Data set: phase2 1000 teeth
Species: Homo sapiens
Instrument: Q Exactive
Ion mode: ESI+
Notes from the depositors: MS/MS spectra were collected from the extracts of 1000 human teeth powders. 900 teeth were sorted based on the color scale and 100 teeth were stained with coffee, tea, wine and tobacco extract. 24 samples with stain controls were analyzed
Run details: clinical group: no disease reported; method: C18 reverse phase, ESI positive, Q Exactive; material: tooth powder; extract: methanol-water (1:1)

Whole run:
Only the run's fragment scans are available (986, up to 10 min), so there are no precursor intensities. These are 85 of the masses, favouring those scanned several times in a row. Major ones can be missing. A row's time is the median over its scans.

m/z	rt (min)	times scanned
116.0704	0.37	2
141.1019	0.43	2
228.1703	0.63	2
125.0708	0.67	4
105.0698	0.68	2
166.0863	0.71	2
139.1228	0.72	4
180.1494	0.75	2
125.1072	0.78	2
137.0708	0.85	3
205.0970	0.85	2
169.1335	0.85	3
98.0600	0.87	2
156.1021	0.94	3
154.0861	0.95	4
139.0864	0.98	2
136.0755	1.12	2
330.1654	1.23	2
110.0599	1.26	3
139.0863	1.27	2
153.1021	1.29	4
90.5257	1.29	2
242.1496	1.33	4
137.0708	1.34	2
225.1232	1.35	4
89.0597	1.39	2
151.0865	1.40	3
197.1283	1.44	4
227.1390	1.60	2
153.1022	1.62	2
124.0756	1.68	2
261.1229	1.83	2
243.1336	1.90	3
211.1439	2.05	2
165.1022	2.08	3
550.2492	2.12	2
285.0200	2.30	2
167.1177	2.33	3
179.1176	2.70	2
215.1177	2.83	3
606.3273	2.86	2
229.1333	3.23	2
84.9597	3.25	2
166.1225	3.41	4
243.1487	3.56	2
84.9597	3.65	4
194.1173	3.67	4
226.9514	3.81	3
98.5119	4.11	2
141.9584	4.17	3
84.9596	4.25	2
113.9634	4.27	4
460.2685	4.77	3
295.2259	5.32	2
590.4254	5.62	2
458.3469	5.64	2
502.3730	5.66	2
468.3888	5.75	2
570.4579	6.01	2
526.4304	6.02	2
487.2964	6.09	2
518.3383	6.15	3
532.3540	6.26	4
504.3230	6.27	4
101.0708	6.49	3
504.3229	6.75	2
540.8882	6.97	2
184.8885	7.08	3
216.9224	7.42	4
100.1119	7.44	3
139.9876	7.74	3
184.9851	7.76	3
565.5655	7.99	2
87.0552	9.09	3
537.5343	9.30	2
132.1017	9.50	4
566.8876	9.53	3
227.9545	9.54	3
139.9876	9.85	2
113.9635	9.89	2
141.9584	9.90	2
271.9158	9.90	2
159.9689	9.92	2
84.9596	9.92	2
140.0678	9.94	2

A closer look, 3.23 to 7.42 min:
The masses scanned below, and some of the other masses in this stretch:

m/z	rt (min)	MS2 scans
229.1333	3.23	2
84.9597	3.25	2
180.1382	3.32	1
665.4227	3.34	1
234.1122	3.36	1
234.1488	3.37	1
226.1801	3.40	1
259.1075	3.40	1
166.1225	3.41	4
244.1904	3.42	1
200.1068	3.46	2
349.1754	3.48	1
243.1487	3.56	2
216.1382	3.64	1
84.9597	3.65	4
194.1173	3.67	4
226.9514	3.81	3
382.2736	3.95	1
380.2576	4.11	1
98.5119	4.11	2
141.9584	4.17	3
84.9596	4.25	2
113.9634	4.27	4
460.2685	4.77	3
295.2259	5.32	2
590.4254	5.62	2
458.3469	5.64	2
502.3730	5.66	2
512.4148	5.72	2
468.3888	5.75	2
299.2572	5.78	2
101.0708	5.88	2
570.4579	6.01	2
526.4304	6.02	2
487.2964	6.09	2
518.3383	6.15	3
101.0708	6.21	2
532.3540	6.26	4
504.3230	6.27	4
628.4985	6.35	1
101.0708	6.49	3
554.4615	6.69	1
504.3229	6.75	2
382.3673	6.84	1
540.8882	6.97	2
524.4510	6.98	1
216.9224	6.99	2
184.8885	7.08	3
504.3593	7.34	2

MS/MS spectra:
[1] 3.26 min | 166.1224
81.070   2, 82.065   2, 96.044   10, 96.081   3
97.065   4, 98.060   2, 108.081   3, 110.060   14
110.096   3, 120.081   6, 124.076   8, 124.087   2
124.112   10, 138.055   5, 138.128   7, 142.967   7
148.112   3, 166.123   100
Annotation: Composition C10H16NO+; not identified further. Estimated probability 0.99.
Annotated peaks:
  81.070: C6H9+ loss of C4H7NO
  82.065: C5H8N+ loss of C5H8O
  96.044: C5H6NO+ loss of C5H10
  96.081: C6H10N+ loss of C4H6O
  97.065: C6H9O+ loss of C4H7N
  98.060: C5H8NO+ loss of C5H8
  108.081: C7H10N+ loss of C3H6O
  110.060: C6H8NO+ loss of C4H8
  110.096: C7H12N+ loss of C3H4O
  120.081: C8H10N+ loss of C2H6O
  124.076: C7H10NO+ loss of C3H6
  124.112: C8H14N+ loss of C2H2O
  138.128: C9H16N+ loss of CO
  148.112: C10H14N+ loss of H2O
  166.123: C10H16NO+ precursor

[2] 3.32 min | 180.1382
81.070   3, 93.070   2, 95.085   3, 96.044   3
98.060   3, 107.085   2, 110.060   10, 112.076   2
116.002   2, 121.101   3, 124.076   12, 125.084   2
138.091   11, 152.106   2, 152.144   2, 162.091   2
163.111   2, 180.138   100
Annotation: Composition C11H18NO+; not identified further. Estimated probability 0.99.
Annotated peaks:
  81.070: C6H9+ loss of C5H9NO
  93.070: C7H9+ loss of C4H9NO
  95.085: C7H11+ loss of C4H7NO
  96.044: C5H6NO+ loss of C6H12
  98.060: C5H8NO+ loss of C6H10
  107.085: C8H11+ loss of C3H7NO
  110.060: C6H8NO+ loss of C5H10
  112.076: C6H10NO+ loss of C5H8
  121.101: C9H13+ loss of C2H5NO
  124.076: C7H10NO+ loss of C4H8
  138.091: C8H12NO+ loss of C3H6
  152.106: C9H14NO+ loss of C2H4
  152.144: C10H18N+ loss of CO
  163.111: C11H15O+ loss of NH3
  180.138: C11H18NO+ precursor

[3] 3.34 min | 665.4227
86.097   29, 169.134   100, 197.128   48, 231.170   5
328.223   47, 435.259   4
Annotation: C33H57N6O8+; most likely C33H56N6O8 as [M+H]+. No structure assigned. Estimated probability 0.98. Likely class: Polypeptides.
Annotated peaks:
  86.097: C5H12N+
  169.134: C9H17N2O+
  197.128: C10H17N2O2+
  231.170: C11H23N2O3+
  328.223: C16H30N3O4+
  435.259: C22H35N4O5+

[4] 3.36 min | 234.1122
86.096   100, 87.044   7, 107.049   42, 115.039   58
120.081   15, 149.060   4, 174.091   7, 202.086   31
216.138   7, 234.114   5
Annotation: Composition C13H16NO3+; not identified further. Estimated probability 0.99.
Annotated peaks:
  86.096: C5H12N+ loss of C8H4O3
  87.044: C4H7O2+ loss of C9H9NO
  107.049: C7H7O+ loss of C6H9NO2
  115.039: C5H7O3+ loss of C8H9N
  120.081: C8H10N+ loss of C5H6O3
  149.060: C9H9O2+ loss of C4H7NO
  174.091: C11H12NO+ loss of C2H4O2
  202.086: C12H12NO2+ loss of CH4O
  234.114: C13H16NO3+ precursor
Chance of each structure for C13H15NO3 [M+H]+:
  methyl 4-(2,3-dihydroindol-1-yl)-4-oxobutanoate, COC(=O)CCC(=O)N1CCc2ccccc21: 0.18
  COC(=O)CCC(=O)NC=Cc1ccccc1 (in silico): 0.06
  something else: 0.76

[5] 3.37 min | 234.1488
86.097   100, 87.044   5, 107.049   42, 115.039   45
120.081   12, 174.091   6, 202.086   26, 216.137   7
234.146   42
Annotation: Composition C14H20NO2+; not identified further. Estimated probability 1.00.
Annotated peaks:
  86.097: C5H12N+ loss of C9H8O2
  87.044: C4H7O2+ loss of C10H13N
  107.049: C7H7O+ loss of C7H13NO
  120.081: C8H10N+ loss of C6H10O2
  174.091: C11H12NO+ loss of C3H8O
  216.137: C14H18NO+ loss of H2O

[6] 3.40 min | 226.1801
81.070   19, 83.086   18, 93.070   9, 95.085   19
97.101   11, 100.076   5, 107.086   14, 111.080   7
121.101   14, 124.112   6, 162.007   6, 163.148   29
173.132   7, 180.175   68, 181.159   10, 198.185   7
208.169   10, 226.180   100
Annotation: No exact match. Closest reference: Brassylic acid, O=C(O)CCCCCCCCCCCC(=O)O ([M+H-H2O]+ 227.1642), shifted by -0.9840 (+HN -O). 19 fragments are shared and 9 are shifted. That gives C13H24NO2+. The formula is firmer than the structure.
Annotated peaks:
  81.070: C6H9+ loss of C7H15NO2
  83.086: C6H11+ loss of C7H13NO2
  93.070: C7H9+ loss of C6H15NO2
  95.085: C7H11+ loss of C6H13NO2
  97.101: C7H13+ loss of C6H11NO2
  100.076: C5H10NO+ loss of C8H14O
  107.086: C8H11+ loss of C5H13NO2
  111.080: C7H11O+ loss of C6H13NO
  121.101: C9H13+ loss of C4H11NO2
  124.112: C8H14N+ loss of C5H10O2
  163.148: C12H19+ loss of CH5NO2
  173.132: C13H17+ loss of 2 H2O + NH3
  180.175: C12H22N+ loss of CH2O2
  181.159: C12H21O+ loss of CH3NO
  208.169: C13H22NO+ loss of H2O
  226.180: C13H24NO2+ precursor

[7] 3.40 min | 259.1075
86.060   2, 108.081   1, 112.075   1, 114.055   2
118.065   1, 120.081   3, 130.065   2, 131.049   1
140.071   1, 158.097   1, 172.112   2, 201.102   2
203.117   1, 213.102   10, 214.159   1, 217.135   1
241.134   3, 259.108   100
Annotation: Composition C14H15N2O3+; not identified further. Estimated probability 0.99.
Annotated peaks:
  86.060: C4H8NO+ loss of C10H7NO2
  108.081: C7H10N+ loss of C7H5NO3
  112.075: C6H10NO+ loss of C8H5NO2
  114.055: C5H8NO2+ loss of C9H7NO
  118.065: C8H8N+ loss of C6H7NO3
  120.081: C8H10N+ loss of C6H5NO3
  130.065: C9H8N+ loss of C5H7NO3
  131.049: C9H7O+ loss of C5H8N2O2
  140.071: C7H10NO2+ loss of C7H5NO
  158.097: C11H12N+ loss of C3H3NO3
  172.112: C12H14N+ loss of C2HNO3
  201.102: C12H13N2O+ loss of C2H2O2
  203.117: C12H15N2O+ loss of C2O2
  213.102: C13H13N2O+ loss of CH2O2
  259.108: C14H15N2O3+ precursor

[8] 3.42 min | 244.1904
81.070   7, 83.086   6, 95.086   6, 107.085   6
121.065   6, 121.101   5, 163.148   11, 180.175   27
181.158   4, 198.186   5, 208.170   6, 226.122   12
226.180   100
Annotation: C13H26NO3+; most likely C13H25NO3 as [M+H]+. No structure assigned. Estimated probability 0.97. Likely class: Fatty Acyls.
Annotated peaks:
  81.070: C6H9+ loss of C7H17NO3
  83.086: C6H11+ loss of C7H15NO3
  95.086: C7H11+ loss of C6H15NO3
  107.085: C8H11+
  121.065: C8H9O+
  121.101: C9H13+
  163.148: C12H19+
  180.175: C12H22N+ loss of CH2O2 + H2O
  181.158: C12H21O+ loss of CH5NO2
  198.186: C12H24NO+ loss of CH2O2
  208.170: C13H22NO+ loss of 2 H2O
  226.180: C13H24NO2+ loss of H2O
Chance of each structure for C13H25NO3 [M+H]+:
  13-amino-13-oxotridecanoic acid, NC(=O)CCCCCCCCCCCC(=O)O (in silico): 0.21
  something else: 0.79

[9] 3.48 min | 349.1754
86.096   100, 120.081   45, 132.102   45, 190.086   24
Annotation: C18H25N2O5+; most likely C18H24N2O5 as [M+H]+. No structure assigned. Estimated probability 0.97. Likely class: Carboxylic acids and derivatives.
Annotated peaks:
  86.096: C5H12N+
  120.081: C8H10N+
  132.102: C6H14NO2+
  190.086: C11H12NO2+ loss of C7H13NO3

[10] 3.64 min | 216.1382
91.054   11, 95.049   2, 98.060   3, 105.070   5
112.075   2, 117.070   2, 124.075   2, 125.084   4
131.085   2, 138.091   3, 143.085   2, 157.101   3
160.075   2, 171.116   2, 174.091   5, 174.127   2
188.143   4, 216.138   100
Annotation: C14H18NO+; most likely C14H17NO as [M+H]+. No structure assigned. Estimated probability 0.81.
Annotated peaks:
  91.054: C7H7+ loss of C7H11NO
  95.049: C6H7O+ loss of C8H11N
  98.060: C5H8NO+ loss of C9H10
  105.070: C8H9+ loss of C6H9NO
  112.075: C6H10NO+ loss of C8H8
  117.070: C9H9+ loss of C5H9NO
  124.075: C7H10NO+ loss of C7H8
  131.085: C10H11+ loss of C4H7NO
  138.091: C8H12NO+ loss of C6H6
  143.085: C11H11+ loss of C3H7NO
  157.101: C12H13+ loss of C2H5NO
  160.075: C10H10NO+ loss of C4H8
  171.116: C13H15+ loss of CH3NO
  174.091: C11H12NO+ loss of C3H6
  174.127: C12H16N+ loss of C2H2O
  188.143: C13H18N+ loss of CO
  216.138: C14H18NO+ precursor

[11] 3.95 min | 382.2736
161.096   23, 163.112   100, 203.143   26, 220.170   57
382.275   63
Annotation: Composition C25H36NO2+; not identified further. Estimated probability 0.99.
Annotated peaks:
  161.096: C11H13O+
  163.112: C11H15O+
  203.143: C14H19O+ loss of C11H17NO
  220.170: C14H22NO+ loss of C11H14O
  382.275: C25H36NO2+ precursor

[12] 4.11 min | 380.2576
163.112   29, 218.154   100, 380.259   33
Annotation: Composition C25H34NO2+; not identified further. Estimated probability 0.99.
Annotated peaks:
  163.112: C11H15O+
  218.154: C14H20NO+ loss of C11H14O
  380.259: C25H34NO2+ precursor
Chance of each structure for C25H33NO2 [M+H]+:
  CC=CCC(=CC=C(C)Oc1ccc2c(c1)CCN(C1CCC1)CC2)C(C)=O: 0.28
  COc1cccc(C2C(C(C)(O)c3ccc(C(C)C)cc3)C3CCN2CC3)c1: 0.07
  something else: 0.65

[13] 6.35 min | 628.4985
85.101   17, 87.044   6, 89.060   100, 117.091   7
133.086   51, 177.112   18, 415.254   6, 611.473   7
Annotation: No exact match. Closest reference: Polidocanol, CCCCCCCCCCCCOCCOCCOCCOCCOCCOCCOCCOCCOCCO ([M+NH4]+ 600.4681), shifted by +28.0313 (+C2H4). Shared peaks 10, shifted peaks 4. So [M+NH4]+ of C32H66O10. Most simply C2H4 more (chain two carbons longer, or two methyls), position undetermined. The formula is firmer than the structure.
Annotated peaks:
  85.101: C6H13+
  87.044: C4H7O2+
  89.060: C4H9O2+
  117.091: C6H13O2+
  133.086: C6H13O3+
  177.112: C8H17O4+
  415.254: C18H39O10+
  611.473: C32H67O10+ loss of NH3

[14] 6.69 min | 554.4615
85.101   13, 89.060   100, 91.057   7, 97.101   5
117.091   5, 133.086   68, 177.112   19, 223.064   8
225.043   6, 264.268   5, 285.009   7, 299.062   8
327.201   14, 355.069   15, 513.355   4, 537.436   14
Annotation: C29H64NO8+; most likely C29H60O8 as [M+NH4]+. No structure assigned. Estimated probability 0.96. Likely class: Organooxygen compounds.
Annotated peaks:
  85.101: C6H13+
  97.101: C7H13+
  117.091: C6H13O2+
  264.268: C18H34N+
  327.201: C14H31O8+
  537.436: C29H61O8+ loss of NH3
Chance of each structure for C29H60O8 [M+NH4]+:
  CCCCCCCCCCCCCCCOCCOCCOCCOCCOCCOCCOCCO: 0.48
  something else: 0.52

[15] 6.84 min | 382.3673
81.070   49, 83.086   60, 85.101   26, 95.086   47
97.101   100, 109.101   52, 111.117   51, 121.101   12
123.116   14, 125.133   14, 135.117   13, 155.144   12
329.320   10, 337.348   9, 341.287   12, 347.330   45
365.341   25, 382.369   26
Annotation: Composition C24H48NO2+; not identified further. Estimated probability 0.98.
Annotated peaks:
  81.070: C6H9+
  83.086: C6H11+
  85.101: C6H13+
  95.086: C7H11+
  97.101: C7H13+
  109.101: C8H13+
  111.117: C8H15+
  121.101: C9H13+
  123.116: C9H15+
  125.133: C9H17+
  135.117: C10H15+
  155.144: C10H19O+
  329.320: C24H41+ loss of 2 H2O + NH3
  347.330: C24H43O+ loss of H2O + NH3
  365.341: C24H45O2+ loss of NH3
  382.369: C24H48NO2+ precursor

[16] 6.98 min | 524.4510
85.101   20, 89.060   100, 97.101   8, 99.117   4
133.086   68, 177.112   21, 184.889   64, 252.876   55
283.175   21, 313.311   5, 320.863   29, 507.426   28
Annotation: C28H62NO7+; most likely C28H58O7 as [M+NH4]+. No structure assigned. Estimated probability 0.99. Likely class: Organooxygen compounds.
Annotated peaks:
  85.101: C6H13+
  97.101: C7H13+
  99.117: C7H15+
  283.175: C12H27O7+
  507.426: C28H59O7+ loss of NH3
Chance of each structure for C28H58O7 [M+NH4]+:
  CCCCCCCCCCCCCCCCOCCOCCOCCOCCOCCOCCO: 0.49
  something else: 0.51

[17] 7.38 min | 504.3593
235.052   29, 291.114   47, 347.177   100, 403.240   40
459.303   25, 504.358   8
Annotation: Composition C30H51NO3P+; not identified further. This ion alone may not settle the call. Estimated probability 0.93.
Annotated peaks:
  235.052: C12H12O3P+
  291.114: C16H20O3P+
  347.177: C20H28O3P+ loss of C10H23N
  403.240: C24H36O3P+ loss of C6H15N
  459.303: C28H44O3P+ loss of C2H7N
  504.358: C30H51NO3P+ precursor

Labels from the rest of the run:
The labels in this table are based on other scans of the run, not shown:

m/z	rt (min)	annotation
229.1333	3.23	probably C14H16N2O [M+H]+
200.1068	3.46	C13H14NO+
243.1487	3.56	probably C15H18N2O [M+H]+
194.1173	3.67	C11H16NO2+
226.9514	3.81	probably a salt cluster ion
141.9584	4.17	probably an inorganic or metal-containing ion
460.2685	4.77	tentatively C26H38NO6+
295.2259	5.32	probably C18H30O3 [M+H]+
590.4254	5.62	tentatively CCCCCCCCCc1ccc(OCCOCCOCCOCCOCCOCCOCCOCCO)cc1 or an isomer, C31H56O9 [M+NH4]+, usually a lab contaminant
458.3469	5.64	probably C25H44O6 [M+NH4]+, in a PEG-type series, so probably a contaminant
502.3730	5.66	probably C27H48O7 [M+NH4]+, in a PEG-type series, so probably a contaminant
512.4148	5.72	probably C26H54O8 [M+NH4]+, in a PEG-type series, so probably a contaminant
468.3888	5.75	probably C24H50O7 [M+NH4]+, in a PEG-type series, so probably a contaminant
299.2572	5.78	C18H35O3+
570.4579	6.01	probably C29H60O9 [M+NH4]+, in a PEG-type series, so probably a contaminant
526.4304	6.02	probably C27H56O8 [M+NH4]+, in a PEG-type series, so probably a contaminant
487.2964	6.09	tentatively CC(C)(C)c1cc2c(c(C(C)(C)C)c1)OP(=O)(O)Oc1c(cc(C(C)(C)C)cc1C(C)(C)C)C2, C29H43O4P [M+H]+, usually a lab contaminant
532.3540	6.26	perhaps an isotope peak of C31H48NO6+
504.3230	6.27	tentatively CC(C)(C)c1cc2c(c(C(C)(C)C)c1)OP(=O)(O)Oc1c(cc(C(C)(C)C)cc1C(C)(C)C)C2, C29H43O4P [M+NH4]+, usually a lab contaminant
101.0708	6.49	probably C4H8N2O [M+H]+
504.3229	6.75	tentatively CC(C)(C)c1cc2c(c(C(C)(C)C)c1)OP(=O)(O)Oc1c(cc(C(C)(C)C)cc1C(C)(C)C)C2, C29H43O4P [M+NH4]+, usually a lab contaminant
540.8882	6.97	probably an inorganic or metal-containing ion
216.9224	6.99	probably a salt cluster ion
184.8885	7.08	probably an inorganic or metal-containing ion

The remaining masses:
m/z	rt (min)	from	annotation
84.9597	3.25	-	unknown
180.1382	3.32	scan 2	C11H18NO+
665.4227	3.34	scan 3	probably C33H56N6O8 [M+H]+
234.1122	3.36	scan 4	C13H16NO3+
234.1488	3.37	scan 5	C14H20NO2+
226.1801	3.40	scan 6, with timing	probably [M+H-H2O]+ of the molecule that gives 244.1904 (C13H25NO3)
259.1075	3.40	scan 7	C14H15N2O3+
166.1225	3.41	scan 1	C10H16NO+
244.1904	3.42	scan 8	probably C13H25NO3 [M+H]+
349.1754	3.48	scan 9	probably C18H24N2O5 [M+H]+
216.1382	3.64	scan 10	probably C14H17NO [M+H]+
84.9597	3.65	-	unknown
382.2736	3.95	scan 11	C25H36NO2+
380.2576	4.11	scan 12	C25H34NO2+
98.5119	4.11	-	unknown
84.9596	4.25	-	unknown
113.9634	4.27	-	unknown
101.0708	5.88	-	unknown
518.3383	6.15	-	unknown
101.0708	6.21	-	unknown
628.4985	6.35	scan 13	probably C32H66O10 [M+NH4]+
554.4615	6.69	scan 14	probably C29H60O8 [M+NH4]+
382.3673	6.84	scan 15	C24H48NO2+
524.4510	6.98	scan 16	probably C28H58O7 [M+NH4]+
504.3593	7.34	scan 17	probably C30H51NO3P+

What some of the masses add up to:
- At 3.42 min, 2 masses probably come from one molecule, C13H25NO3: 244.1904 [M+H]+ and 226.1801 [M+H-H2O]+.